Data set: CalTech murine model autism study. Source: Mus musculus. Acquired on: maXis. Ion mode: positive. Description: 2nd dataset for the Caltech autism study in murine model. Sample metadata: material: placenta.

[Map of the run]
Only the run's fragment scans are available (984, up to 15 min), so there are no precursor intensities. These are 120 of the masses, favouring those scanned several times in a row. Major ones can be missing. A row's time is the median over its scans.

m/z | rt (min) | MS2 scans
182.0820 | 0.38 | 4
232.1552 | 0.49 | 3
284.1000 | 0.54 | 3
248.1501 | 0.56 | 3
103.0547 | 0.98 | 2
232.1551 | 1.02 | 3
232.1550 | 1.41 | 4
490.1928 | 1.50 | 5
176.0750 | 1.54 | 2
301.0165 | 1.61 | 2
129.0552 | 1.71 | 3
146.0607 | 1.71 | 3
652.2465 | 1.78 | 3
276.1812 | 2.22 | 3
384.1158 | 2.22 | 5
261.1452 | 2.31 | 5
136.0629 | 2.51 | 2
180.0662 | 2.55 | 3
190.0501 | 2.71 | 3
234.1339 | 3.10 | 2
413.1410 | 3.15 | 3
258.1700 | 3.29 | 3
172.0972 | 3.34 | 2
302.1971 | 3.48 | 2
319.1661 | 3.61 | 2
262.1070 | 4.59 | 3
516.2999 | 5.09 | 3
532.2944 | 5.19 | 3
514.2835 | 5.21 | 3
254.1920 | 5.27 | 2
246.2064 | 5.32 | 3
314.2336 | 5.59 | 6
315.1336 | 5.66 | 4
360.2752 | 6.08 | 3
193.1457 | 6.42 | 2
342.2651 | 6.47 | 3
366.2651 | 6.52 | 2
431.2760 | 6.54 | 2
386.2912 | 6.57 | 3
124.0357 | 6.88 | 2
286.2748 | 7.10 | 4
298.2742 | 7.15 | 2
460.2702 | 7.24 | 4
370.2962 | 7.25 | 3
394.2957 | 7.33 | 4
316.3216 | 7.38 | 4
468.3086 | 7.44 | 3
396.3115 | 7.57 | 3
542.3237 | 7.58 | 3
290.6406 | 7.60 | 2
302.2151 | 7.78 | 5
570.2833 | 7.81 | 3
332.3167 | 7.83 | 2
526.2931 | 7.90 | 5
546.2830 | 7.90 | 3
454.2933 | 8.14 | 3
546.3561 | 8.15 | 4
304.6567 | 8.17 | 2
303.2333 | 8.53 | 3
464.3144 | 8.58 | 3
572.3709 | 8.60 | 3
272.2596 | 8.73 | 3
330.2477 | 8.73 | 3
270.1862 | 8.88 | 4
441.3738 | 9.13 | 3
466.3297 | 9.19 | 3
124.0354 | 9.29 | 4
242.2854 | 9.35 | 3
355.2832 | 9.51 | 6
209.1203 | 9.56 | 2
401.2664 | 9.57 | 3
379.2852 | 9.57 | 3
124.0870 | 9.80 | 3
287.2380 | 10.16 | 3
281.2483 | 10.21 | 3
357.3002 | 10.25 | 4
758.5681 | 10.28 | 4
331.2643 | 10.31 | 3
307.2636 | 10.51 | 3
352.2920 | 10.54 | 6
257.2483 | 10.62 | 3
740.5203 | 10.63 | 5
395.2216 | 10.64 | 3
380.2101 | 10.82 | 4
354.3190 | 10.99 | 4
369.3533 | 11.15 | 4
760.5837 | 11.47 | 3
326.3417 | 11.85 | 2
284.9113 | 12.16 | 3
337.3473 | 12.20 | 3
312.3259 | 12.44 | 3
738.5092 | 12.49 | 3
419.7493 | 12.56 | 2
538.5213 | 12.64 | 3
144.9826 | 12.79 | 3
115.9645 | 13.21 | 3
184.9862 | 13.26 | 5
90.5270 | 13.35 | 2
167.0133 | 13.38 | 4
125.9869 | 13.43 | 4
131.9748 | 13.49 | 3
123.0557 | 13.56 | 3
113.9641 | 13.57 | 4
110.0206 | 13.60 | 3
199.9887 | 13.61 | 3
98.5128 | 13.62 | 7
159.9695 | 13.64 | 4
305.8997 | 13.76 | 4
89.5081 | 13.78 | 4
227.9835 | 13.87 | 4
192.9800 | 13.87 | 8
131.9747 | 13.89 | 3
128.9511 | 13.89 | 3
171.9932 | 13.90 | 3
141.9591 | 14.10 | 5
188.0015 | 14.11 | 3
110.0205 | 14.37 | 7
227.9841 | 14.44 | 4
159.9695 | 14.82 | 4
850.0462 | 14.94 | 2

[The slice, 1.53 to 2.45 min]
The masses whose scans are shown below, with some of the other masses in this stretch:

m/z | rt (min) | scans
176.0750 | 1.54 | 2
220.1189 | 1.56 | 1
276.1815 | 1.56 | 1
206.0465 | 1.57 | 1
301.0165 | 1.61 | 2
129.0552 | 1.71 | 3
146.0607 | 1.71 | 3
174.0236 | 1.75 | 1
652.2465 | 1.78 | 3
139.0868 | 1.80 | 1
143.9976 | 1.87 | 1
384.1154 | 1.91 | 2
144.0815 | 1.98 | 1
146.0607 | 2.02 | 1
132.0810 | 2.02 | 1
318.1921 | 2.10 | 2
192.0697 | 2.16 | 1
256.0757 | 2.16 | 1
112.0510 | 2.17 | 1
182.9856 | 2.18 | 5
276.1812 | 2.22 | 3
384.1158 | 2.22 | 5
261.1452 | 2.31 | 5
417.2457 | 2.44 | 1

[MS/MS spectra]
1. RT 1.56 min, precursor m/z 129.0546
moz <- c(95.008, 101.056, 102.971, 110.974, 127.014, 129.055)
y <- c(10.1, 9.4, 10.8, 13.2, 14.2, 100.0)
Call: Ion formula probably C6H9O3+.

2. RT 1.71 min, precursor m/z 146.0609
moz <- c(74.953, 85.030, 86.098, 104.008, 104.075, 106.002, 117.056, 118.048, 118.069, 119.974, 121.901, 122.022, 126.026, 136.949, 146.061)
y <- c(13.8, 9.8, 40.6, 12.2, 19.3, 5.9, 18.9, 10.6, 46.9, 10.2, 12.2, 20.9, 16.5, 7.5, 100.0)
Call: Ion formula probably C9H8NO+. This scan alone may not settle the call.

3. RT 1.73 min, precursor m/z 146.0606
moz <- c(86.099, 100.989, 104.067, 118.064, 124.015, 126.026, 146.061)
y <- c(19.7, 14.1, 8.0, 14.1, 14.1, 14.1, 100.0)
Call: Ion formula probably C9H8NO+. This scan alone may not settle the call.

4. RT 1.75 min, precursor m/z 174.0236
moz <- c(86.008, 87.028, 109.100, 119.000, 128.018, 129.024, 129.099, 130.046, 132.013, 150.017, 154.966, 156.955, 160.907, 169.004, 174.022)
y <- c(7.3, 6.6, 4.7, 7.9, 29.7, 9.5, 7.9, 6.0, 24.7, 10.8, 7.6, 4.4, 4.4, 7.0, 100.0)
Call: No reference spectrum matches. No formula scored well. Precursor loses C2H2O to 132.013, CH2O2 to 128.018.

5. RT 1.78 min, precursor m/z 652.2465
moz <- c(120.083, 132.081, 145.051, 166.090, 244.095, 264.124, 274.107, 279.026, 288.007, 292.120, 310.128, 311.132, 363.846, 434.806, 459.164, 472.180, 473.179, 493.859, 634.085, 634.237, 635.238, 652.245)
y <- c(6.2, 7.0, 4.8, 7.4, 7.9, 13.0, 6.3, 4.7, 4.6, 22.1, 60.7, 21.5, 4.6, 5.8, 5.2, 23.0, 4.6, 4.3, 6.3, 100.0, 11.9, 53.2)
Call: Ion formula probably C27H42NO17+.
Fragment ions:
652.245: C27H42NO17+ (precursor)
634.237: C27H40NO16+ (loss of H2O)
310.128: C15H20NO6+
292.120: C15H18NO5+
274.107: C15H16NO4+
264.124: C14H18NO4+
145.051: C6H9O4+
132.081: C9H10N+

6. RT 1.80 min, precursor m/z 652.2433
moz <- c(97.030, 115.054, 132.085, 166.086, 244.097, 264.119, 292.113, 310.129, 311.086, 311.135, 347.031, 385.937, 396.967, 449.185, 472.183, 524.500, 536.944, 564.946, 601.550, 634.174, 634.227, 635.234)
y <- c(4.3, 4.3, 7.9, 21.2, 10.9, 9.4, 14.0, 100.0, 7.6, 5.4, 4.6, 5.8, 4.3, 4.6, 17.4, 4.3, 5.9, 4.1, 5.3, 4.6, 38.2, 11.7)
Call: Ion formula probably C27H42NO17+.
Fragment ions:
472.183: C21H30NO11+
310.129: C15H20NO6+
292.113: C22H14N+
244.097: C14H14NO3+
166.086: C9H12NO2+
115.054: C9H7+

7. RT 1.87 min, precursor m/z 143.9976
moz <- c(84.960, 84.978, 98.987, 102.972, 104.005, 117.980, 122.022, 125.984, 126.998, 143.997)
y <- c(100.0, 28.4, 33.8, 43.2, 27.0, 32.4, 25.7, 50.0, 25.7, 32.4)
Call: Likely inorganic or metal-containing ion.

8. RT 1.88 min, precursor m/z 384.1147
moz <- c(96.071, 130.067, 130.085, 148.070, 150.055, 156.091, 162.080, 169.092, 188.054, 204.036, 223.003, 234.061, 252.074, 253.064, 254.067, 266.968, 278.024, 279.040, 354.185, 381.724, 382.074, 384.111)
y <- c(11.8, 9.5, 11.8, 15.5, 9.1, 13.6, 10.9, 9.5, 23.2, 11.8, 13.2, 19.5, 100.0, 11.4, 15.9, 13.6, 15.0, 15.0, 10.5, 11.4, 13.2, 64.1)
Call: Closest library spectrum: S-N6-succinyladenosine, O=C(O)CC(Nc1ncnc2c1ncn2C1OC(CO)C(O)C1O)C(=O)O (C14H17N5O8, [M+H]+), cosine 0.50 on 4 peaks; too weak to name it. No formula scored well. Precursor loses C5H8O4 to 252.074.

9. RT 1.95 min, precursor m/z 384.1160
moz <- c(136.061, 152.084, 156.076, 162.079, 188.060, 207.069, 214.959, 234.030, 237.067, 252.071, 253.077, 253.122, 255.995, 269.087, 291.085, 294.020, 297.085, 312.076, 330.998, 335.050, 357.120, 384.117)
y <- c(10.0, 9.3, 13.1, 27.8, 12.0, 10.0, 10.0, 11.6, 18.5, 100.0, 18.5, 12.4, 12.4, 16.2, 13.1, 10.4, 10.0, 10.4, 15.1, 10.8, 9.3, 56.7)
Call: [M+H]+ of C14H17N5O8; best candidate, uncertain: S-N6-succinyladenosine, O=C(O)CC(Nc1ncnc2c1ncn2C1OC(CO)C(O)C1O)C(=O)O. Likely class: Purine nucleosides.
Fragment ions:
384.117: C14H18N5O8+ (precursor)
297.085: C11H13N4O6+ (loss of C3H5NO2)
237.067: C12H7N5O+•
188.060: C10H8N2O2+•
162.079: C7H8N5+
136.061: C4H10NO4+
Possible structures for C14H17N5O8 [M+H]+ (probability):
S-N6-succinyladenosine, O=C(O)CC(Nc1ncnc2c1ncn2C1OC(CO)C(O)C1O)C(=O)O (0.51)
none of these (0.49)

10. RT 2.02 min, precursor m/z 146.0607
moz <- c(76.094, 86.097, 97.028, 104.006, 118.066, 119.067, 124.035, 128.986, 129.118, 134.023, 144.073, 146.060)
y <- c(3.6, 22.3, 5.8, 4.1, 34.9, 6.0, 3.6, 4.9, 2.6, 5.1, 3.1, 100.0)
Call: Ion formula probably C9H8NO+.

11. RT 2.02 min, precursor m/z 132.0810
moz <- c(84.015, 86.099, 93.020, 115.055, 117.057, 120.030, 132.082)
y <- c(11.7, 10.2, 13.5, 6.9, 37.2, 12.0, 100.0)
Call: Ion formula C9H10N+; adduct and structure open.

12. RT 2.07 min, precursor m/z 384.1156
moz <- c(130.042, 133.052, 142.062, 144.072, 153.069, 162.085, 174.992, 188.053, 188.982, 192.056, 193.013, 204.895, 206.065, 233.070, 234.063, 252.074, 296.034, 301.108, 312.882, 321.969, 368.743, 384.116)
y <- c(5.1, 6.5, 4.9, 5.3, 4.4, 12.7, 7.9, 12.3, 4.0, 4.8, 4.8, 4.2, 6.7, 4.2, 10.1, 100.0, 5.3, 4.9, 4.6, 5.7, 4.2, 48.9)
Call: [M+H]+ of C14H17N5O8, probably S-N6-succinyladenosine, O=C(O)CC(Nc1ncnc2c1ncn2C1OC(CO)C(O)C1O)C(=O)O.
Fragment ions:
384.116: C14H18N5O8+ (precursor)
252.074: C9H10N5O4+ (piece *n1cnc2c(NC(CC(=O)O)C(=O)O)ncnc21)
193.013: C9H5O5+
142.062: C5H8N3O2+
Possible structures for C14H17N5O8 [M+H]+ (probability):
S-N6-succinyladenosine, O=C(O)CC(Nc1ncnc2c1ncn2C1OC(CO)C(O)C1O)C(=O)O (0.74)
Nc1nc2c(c(=O)[nH]1)n(CC=CC(=O)O)c(=O)n2C1OC(CO)C(O)C1O (0.05)
none of these (0.21)

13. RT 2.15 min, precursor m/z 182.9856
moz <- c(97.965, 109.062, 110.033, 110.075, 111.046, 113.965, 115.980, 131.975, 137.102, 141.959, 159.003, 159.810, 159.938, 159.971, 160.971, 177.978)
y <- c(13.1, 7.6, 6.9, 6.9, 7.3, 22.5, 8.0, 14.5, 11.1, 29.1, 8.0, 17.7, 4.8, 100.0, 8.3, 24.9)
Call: Likely inorganic or metal-containing ion.

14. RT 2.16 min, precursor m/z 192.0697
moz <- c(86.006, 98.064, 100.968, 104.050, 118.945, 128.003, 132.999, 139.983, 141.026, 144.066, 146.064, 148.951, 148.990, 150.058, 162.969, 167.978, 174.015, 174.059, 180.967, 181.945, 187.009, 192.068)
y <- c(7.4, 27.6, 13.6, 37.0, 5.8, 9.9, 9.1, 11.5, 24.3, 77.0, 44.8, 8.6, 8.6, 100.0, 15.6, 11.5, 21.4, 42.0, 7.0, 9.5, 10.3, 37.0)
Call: [M+H]+ of C7H13NO3S; best candidate, uncertain: N-acetyl-dl-methionine, CSCCC(NC(C)=O)C(=O)O. This spectrum alone may not be enough to confirm it.
Fragment ions:
192.068: C7H14NO3S+ (precursor)
174.059: C7H12NO2S+ (loss of H2O)
150.058: C5H12NO2S+ (loss of C2H2O)
146.064: C6H12NOS+ (loss of CH2O2)
144.066: C6H10NO3+ (loss of CH4S)
104.050: C7H6N+
86.006: C3H4NS+
Possible structures for C7H13NO3S [M+H]+ (probability):
N-acetyl-dl-methionine, CSCCC(NC(C)=O)C(=O)O (0.61)
none of these (0.39)

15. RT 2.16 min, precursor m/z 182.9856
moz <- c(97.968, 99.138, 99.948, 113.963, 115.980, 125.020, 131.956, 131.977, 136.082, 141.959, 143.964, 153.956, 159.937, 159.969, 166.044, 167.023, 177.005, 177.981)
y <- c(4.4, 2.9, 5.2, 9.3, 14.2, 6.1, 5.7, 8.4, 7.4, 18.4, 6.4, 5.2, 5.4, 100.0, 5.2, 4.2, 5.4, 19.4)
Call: Likely inorganic or metal-containing ion.

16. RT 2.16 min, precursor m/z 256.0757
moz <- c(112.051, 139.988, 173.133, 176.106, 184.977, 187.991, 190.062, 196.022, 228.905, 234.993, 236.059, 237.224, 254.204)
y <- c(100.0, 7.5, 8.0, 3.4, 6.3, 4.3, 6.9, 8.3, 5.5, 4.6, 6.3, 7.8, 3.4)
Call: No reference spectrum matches. No formula scored well. Low-mass fragments fit 112.051 C4H6N3O+.

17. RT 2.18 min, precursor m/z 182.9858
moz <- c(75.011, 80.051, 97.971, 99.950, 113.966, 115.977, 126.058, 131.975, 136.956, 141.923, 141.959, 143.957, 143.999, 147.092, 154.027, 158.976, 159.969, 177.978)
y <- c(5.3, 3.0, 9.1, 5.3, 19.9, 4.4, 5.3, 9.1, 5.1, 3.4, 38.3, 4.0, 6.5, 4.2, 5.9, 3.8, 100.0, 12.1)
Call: Likely inorganic or metal-containing ion.

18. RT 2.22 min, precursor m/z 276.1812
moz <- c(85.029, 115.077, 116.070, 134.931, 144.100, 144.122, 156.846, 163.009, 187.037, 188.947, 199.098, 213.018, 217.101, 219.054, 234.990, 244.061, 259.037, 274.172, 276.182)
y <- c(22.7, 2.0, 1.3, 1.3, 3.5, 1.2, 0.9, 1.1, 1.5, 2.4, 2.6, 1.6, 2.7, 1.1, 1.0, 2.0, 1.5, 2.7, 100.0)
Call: Ion formula probably C13H26NO5+.
Fragment ions:
276.182: C13H26NO5+ (precursor)
199.098: C10H15O4+
85.029: C4H5O2+

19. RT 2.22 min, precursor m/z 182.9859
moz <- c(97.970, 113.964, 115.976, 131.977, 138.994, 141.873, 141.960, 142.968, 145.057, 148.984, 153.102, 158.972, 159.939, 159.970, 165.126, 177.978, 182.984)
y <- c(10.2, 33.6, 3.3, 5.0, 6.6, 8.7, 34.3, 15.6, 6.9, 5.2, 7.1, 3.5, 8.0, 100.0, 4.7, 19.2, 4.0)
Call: Likely inorganic or metal-containing ion.

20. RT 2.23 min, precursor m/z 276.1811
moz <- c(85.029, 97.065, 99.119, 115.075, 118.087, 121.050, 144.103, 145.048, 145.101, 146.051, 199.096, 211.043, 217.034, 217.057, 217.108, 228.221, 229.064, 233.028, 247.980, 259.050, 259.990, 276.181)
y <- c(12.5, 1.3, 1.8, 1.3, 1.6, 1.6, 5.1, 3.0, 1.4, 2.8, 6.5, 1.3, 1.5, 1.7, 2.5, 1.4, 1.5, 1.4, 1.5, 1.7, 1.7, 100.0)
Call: CAR 6:0;O, C13H25NO5, [M+H]+; acylcarnitine by its class-specific fragments.
Fragment ions:
276.181: C13H26NO5+ (precursor)
217.108: C10H17O5+ (loss of C3H9N)
145.101: C11H13+
144.103: C7H14NO2+
121.050: C4H9O4+
118.087: C5H12NO2+
97.065: C6H9O+
85.029: C4H5O2+

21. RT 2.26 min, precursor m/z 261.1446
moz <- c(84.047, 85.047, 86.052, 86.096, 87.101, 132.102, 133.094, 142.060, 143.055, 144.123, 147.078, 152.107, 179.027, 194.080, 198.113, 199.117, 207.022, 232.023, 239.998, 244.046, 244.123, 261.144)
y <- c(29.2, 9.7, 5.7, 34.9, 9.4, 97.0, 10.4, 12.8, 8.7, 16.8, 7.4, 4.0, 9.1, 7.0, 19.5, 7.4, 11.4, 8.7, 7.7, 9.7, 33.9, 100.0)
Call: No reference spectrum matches. No formula scored well. Precursor loses C5H7NO3 to 132.102. Low-mass fragments fit 86.096 C5H12N+. Often a marker: 86.096 (leucine or isoleucine immonium); isomers are possible.

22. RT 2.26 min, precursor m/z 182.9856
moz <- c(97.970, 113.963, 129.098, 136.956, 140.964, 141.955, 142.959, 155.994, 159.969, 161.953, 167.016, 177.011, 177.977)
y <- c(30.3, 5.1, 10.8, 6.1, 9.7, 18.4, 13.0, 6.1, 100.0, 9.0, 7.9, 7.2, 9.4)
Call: Likely inorganic or metal-containing ion.

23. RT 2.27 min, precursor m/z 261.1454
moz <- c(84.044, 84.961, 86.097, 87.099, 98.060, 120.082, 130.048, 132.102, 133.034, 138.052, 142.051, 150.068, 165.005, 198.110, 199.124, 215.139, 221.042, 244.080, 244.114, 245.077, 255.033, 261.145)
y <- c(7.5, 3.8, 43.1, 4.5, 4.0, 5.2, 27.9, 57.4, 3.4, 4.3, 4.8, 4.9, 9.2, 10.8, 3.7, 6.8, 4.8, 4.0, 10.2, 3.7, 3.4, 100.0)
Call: Likely formula C11H20N2O5 ([M+H]+, ion C11H21N2O5+). This scan alone may not settle the call.
Fragment ions:
261.145: C11H21N2O5+ (precursor)
215.139: C10H19N2O3+ (loss of CH2O2)
142.051: C6H8NO3+
132.102: C6H14NO2+
120.082: C8H10N+
98.060: C5H8NO+
86.097: C5H12N+
84.044: C4H6NO+
Possible structures for C11H20N2O5 [M+H]+ (probability):
gamma-Glutamylleucine, CC(C)CC(NC(=O)CCC(N)C(=O)O)C(=O)O (0.40)
gamma-Glu-Ile, CCC(C)C(NC(=O)CCC(N)C(=O)O)C(=O)O (0.19)
2-[[(4S)-4-amino-4-carboxybutanoyl]amino]hexanoic acid, CCCCC(NC(=O)CCC(N)C(=O)O)C(=O)O (0.04)
Glu-Leu, CC(C)CC(NC(=O)C(N)CCC(=O)O)C(=O)O (0.04)
none of these (0.33)

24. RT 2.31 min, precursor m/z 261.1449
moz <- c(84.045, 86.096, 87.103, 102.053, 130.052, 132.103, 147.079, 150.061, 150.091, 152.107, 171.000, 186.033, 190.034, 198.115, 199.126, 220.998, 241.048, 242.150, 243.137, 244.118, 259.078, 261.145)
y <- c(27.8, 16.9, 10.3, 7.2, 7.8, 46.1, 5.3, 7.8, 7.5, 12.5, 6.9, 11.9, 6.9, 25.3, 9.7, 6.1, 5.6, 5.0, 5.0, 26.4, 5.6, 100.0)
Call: Likely formula C11H20N2O5 ([M+H]+, ion C11H21N2O5+).

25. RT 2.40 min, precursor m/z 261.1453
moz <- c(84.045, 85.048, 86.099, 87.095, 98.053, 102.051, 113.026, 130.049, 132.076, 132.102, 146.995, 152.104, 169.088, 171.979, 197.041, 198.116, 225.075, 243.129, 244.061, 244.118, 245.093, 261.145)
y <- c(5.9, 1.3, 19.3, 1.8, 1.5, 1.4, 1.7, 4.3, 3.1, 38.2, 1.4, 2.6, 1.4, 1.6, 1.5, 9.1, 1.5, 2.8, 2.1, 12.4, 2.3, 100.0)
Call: Tentatively gamma-Glutamylleucine, CC(C)CC(NC(=O)CCC(N)C(=O)O)C(=O)O or a related isomer (C11H20N2O5, [M+H]+). This scan alone may not settle the call.
Fragment ions:
261.145: C11H21N2O5+ (precursor)
244.118: C11H18NO5+ (loss of NH3)
132.102: C6H14NO2+
130.049: C5H8NO3+
84.045: C4H6NO+
Possible structures for C11H20N2O5 [M+H]+ (probability):
gamma-Glutamylleucine, CC(C)CC(NC(=O)CCC(N)C(=O)O)C(=O)O (0.34)
gamma-Glu-Ile, CCC(C)C(NC(=O)CCC(N)C(=O)O)C(=O)O (0.18)
2-[[(4S)-4-amino-4-carboxybutanoyl]amino]hexanoic acid, CCCCC(NC(=O)CCC(N)C(=O)O)C(=O)O (0.07)
Glu-Leu, CC(C)CC(NC(=O)C(N)CCC(=O)O)C(=O)O (0.05)
none of these (0.36)

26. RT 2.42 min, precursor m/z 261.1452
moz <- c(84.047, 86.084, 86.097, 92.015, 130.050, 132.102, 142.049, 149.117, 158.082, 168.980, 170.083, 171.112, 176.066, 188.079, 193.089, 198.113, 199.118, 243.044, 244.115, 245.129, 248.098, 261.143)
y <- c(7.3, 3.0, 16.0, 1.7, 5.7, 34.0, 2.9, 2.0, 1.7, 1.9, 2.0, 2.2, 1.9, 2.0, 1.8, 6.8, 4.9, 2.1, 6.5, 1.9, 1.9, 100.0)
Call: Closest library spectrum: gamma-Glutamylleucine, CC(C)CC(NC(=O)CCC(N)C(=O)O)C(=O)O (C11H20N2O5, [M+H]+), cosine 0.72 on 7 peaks; too weak to name it. Formula candidates: C11H21N2O5+, score 0.87. Top candidate: [M+H]+ of C11H20N2O5. Assuming C11H21N2O5+: peaks explained: 198.113 C10H16NO3+, 158.082 C7H12NO3+, 149.117 C7H17O3+, 132.102 C6H14NO2+, 130.050 C5H8NO3+, 86.097 C5H12N+.

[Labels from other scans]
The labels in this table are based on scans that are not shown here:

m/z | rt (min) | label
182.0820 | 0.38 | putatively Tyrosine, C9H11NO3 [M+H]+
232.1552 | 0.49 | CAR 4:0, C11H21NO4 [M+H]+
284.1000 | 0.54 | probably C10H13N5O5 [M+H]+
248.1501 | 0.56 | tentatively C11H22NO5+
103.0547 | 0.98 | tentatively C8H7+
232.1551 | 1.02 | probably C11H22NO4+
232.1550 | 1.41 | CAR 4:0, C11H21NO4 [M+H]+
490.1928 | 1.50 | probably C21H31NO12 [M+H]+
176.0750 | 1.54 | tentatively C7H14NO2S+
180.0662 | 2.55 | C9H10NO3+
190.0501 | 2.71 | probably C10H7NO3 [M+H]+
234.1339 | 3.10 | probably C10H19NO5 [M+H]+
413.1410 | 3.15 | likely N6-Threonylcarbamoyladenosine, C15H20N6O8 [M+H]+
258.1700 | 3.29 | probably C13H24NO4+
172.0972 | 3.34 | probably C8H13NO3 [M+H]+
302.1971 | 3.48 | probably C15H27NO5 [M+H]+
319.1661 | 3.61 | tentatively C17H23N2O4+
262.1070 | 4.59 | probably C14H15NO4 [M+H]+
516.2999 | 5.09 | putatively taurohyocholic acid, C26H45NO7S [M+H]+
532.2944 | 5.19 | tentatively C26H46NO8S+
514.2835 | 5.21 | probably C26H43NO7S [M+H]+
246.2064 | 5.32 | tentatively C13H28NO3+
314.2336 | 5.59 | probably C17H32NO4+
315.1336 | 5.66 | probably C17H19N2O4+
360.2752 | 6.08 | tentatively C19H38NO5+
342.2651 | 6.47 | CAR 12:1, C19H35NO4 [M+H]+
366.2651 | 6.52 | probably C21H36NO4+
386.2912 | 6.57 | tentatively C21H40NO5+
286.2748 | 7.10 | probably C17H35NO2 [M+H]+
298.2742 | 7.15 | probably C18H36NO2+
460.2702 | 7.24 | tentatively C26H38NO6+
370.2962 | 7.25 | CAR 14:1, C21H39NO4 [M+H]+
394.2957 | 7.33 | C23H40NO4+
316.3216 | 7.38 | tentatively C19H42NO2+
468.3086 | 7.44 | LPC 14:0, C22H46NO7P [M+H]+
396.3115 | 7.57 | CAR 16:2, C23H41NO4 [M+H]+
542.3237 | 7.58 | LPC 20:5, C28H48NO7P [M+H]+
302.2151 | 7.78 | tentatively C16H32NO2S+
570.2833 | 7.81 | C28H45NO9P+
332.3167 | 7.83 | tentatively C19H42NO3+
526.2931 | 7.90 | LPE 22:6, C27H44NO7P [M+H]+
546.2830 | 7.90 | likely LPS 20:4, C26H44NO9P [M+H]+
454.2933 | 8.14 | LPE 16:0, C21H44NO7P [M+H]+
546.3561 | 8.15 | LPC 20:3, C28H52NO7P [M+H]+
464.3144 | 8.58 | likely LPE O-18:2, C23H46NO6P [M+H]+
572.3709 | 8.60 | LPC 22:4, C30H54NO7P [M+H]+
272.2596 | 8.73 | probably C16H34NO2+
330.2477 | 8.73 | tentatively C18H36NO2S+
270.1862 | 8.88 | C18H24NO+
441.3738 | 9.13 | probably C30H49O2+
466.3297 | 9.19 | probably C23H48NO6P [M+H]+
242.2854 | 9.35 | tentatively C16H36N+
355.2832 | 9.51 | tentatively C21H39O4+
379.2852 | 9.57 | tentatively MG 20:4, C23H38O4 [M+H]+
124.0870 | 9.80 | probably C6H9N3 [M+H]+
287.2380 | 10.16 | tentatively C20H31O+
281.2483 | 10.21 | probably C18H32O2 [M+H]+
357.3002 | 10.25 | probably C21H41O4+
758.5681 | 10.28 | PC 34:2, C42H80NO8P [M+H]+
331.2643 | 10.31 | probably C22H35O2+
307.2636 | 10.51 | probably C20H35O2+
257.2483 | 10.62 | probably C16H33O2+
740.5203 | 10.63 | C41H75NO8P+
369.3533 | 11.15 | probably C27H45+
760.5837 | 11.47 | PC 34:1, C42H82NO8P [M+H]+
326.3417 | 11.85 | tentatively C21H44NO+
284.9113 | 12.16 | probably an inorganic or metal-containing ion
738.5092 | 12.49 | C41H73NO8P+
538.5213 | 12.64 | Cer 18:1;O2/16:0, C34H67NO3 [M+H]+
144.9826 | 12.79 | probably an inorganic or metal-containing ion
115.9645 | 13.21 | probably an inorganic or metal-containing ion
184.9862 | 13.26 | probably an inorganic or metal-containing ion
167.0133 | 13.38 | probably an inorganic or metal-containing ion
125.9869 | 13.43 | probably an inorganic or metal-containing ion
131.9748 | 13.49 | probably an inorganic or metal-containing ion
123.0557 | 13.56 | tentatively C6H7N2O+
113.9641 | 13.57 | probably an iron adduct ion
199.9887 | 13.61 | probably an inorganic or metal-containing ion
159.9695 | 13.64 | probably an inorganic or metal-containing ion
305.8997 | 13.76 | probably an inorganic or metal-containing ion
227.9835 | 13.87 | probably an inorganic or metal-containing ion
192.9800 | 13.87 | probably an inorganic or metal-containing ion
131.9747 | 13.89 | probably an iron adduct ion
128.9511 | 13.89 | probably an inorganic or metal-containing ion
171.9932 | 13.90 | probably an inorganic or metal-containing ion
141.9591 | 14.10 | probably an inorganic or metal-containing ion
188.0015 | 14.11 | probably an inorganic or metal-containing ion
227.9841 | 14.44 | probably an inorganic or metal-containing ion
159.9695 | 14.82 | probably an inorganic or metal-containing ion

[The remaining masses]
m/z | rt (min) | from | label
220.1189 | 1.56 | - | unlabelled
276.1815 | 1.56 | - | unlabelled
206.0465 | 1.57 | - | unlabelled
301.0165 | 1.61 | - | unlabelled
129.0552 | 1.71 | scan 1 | tentatively C6H9O3+
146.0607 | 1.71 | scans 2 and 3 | tentatively C9H8NO+
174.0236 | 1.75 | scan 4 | unlabelled
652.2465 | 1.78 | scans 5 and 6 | tentatively C27H42NO17+
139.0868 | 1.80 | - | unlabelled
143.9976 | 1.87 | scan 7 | probably an inorganic or metal-containing ion
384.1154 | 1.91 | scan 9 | tentatively S-N6-succinyladenosine, C14H17N5O8 [M+H]+
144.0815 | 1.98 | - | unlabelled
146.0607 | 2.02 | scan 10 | tentatively C9H8NO+
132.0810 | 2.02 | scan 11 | probably C9H10N+
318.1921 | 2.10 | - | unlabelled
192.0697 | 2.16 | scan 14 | tentatively N-acetyl-dl-methionine, C7H13NO3S [M+H]+
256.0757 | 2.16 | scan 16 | unlabelled
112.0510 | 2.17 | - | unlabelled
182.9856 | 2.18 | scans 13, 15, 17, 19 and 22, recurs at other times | probably an inorganic or metal-containing ion (perhaps background, or a peak's tail)
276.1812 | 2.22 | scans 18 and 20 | CAR 6:0;O, C13H25NO5 [M+H]+
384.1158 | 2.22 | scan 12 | likely S-N6-succinyladenosine, C14H17N5O8 [M+H]+
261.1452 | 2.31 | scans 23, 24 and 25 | tentatively gamma-Glutamylleucine or an isomer, C11H20N2O5 [M+H]+
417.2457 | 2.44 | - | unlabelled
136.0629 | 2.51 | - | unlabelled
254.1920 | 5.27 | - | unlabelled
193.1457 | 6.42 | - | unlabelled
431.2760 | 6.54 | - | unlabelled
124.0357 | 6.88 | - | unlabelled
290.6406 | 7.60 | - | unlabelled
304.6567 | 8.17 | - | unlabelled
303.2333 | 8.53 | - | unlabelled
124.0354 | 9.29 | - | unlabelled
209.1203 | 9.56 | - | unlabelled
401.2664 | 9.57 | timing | probably [M+Na]+ of the molecule that gives 379.2852 (tentatively MG 20:4)
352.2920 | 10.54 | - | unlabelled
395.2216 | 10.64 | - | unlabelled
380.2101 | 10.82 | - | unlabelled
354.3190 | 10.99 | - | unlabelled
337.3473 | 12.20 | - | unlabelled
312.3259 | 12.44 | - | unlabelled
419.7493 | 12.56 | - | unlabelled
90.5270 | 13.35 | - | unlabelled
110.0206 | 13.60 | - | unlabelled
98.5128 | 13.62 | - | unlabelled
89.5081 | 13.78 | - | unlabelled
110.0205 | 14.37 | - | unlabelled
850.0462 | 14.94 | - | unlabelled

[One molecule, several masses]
- At 9.57 min, 2 masses probably come from one molecule, tentatively MG 20:4 (C23H38O4): 379.2852 [M+H]+ and 401.2664 [M+Na]+.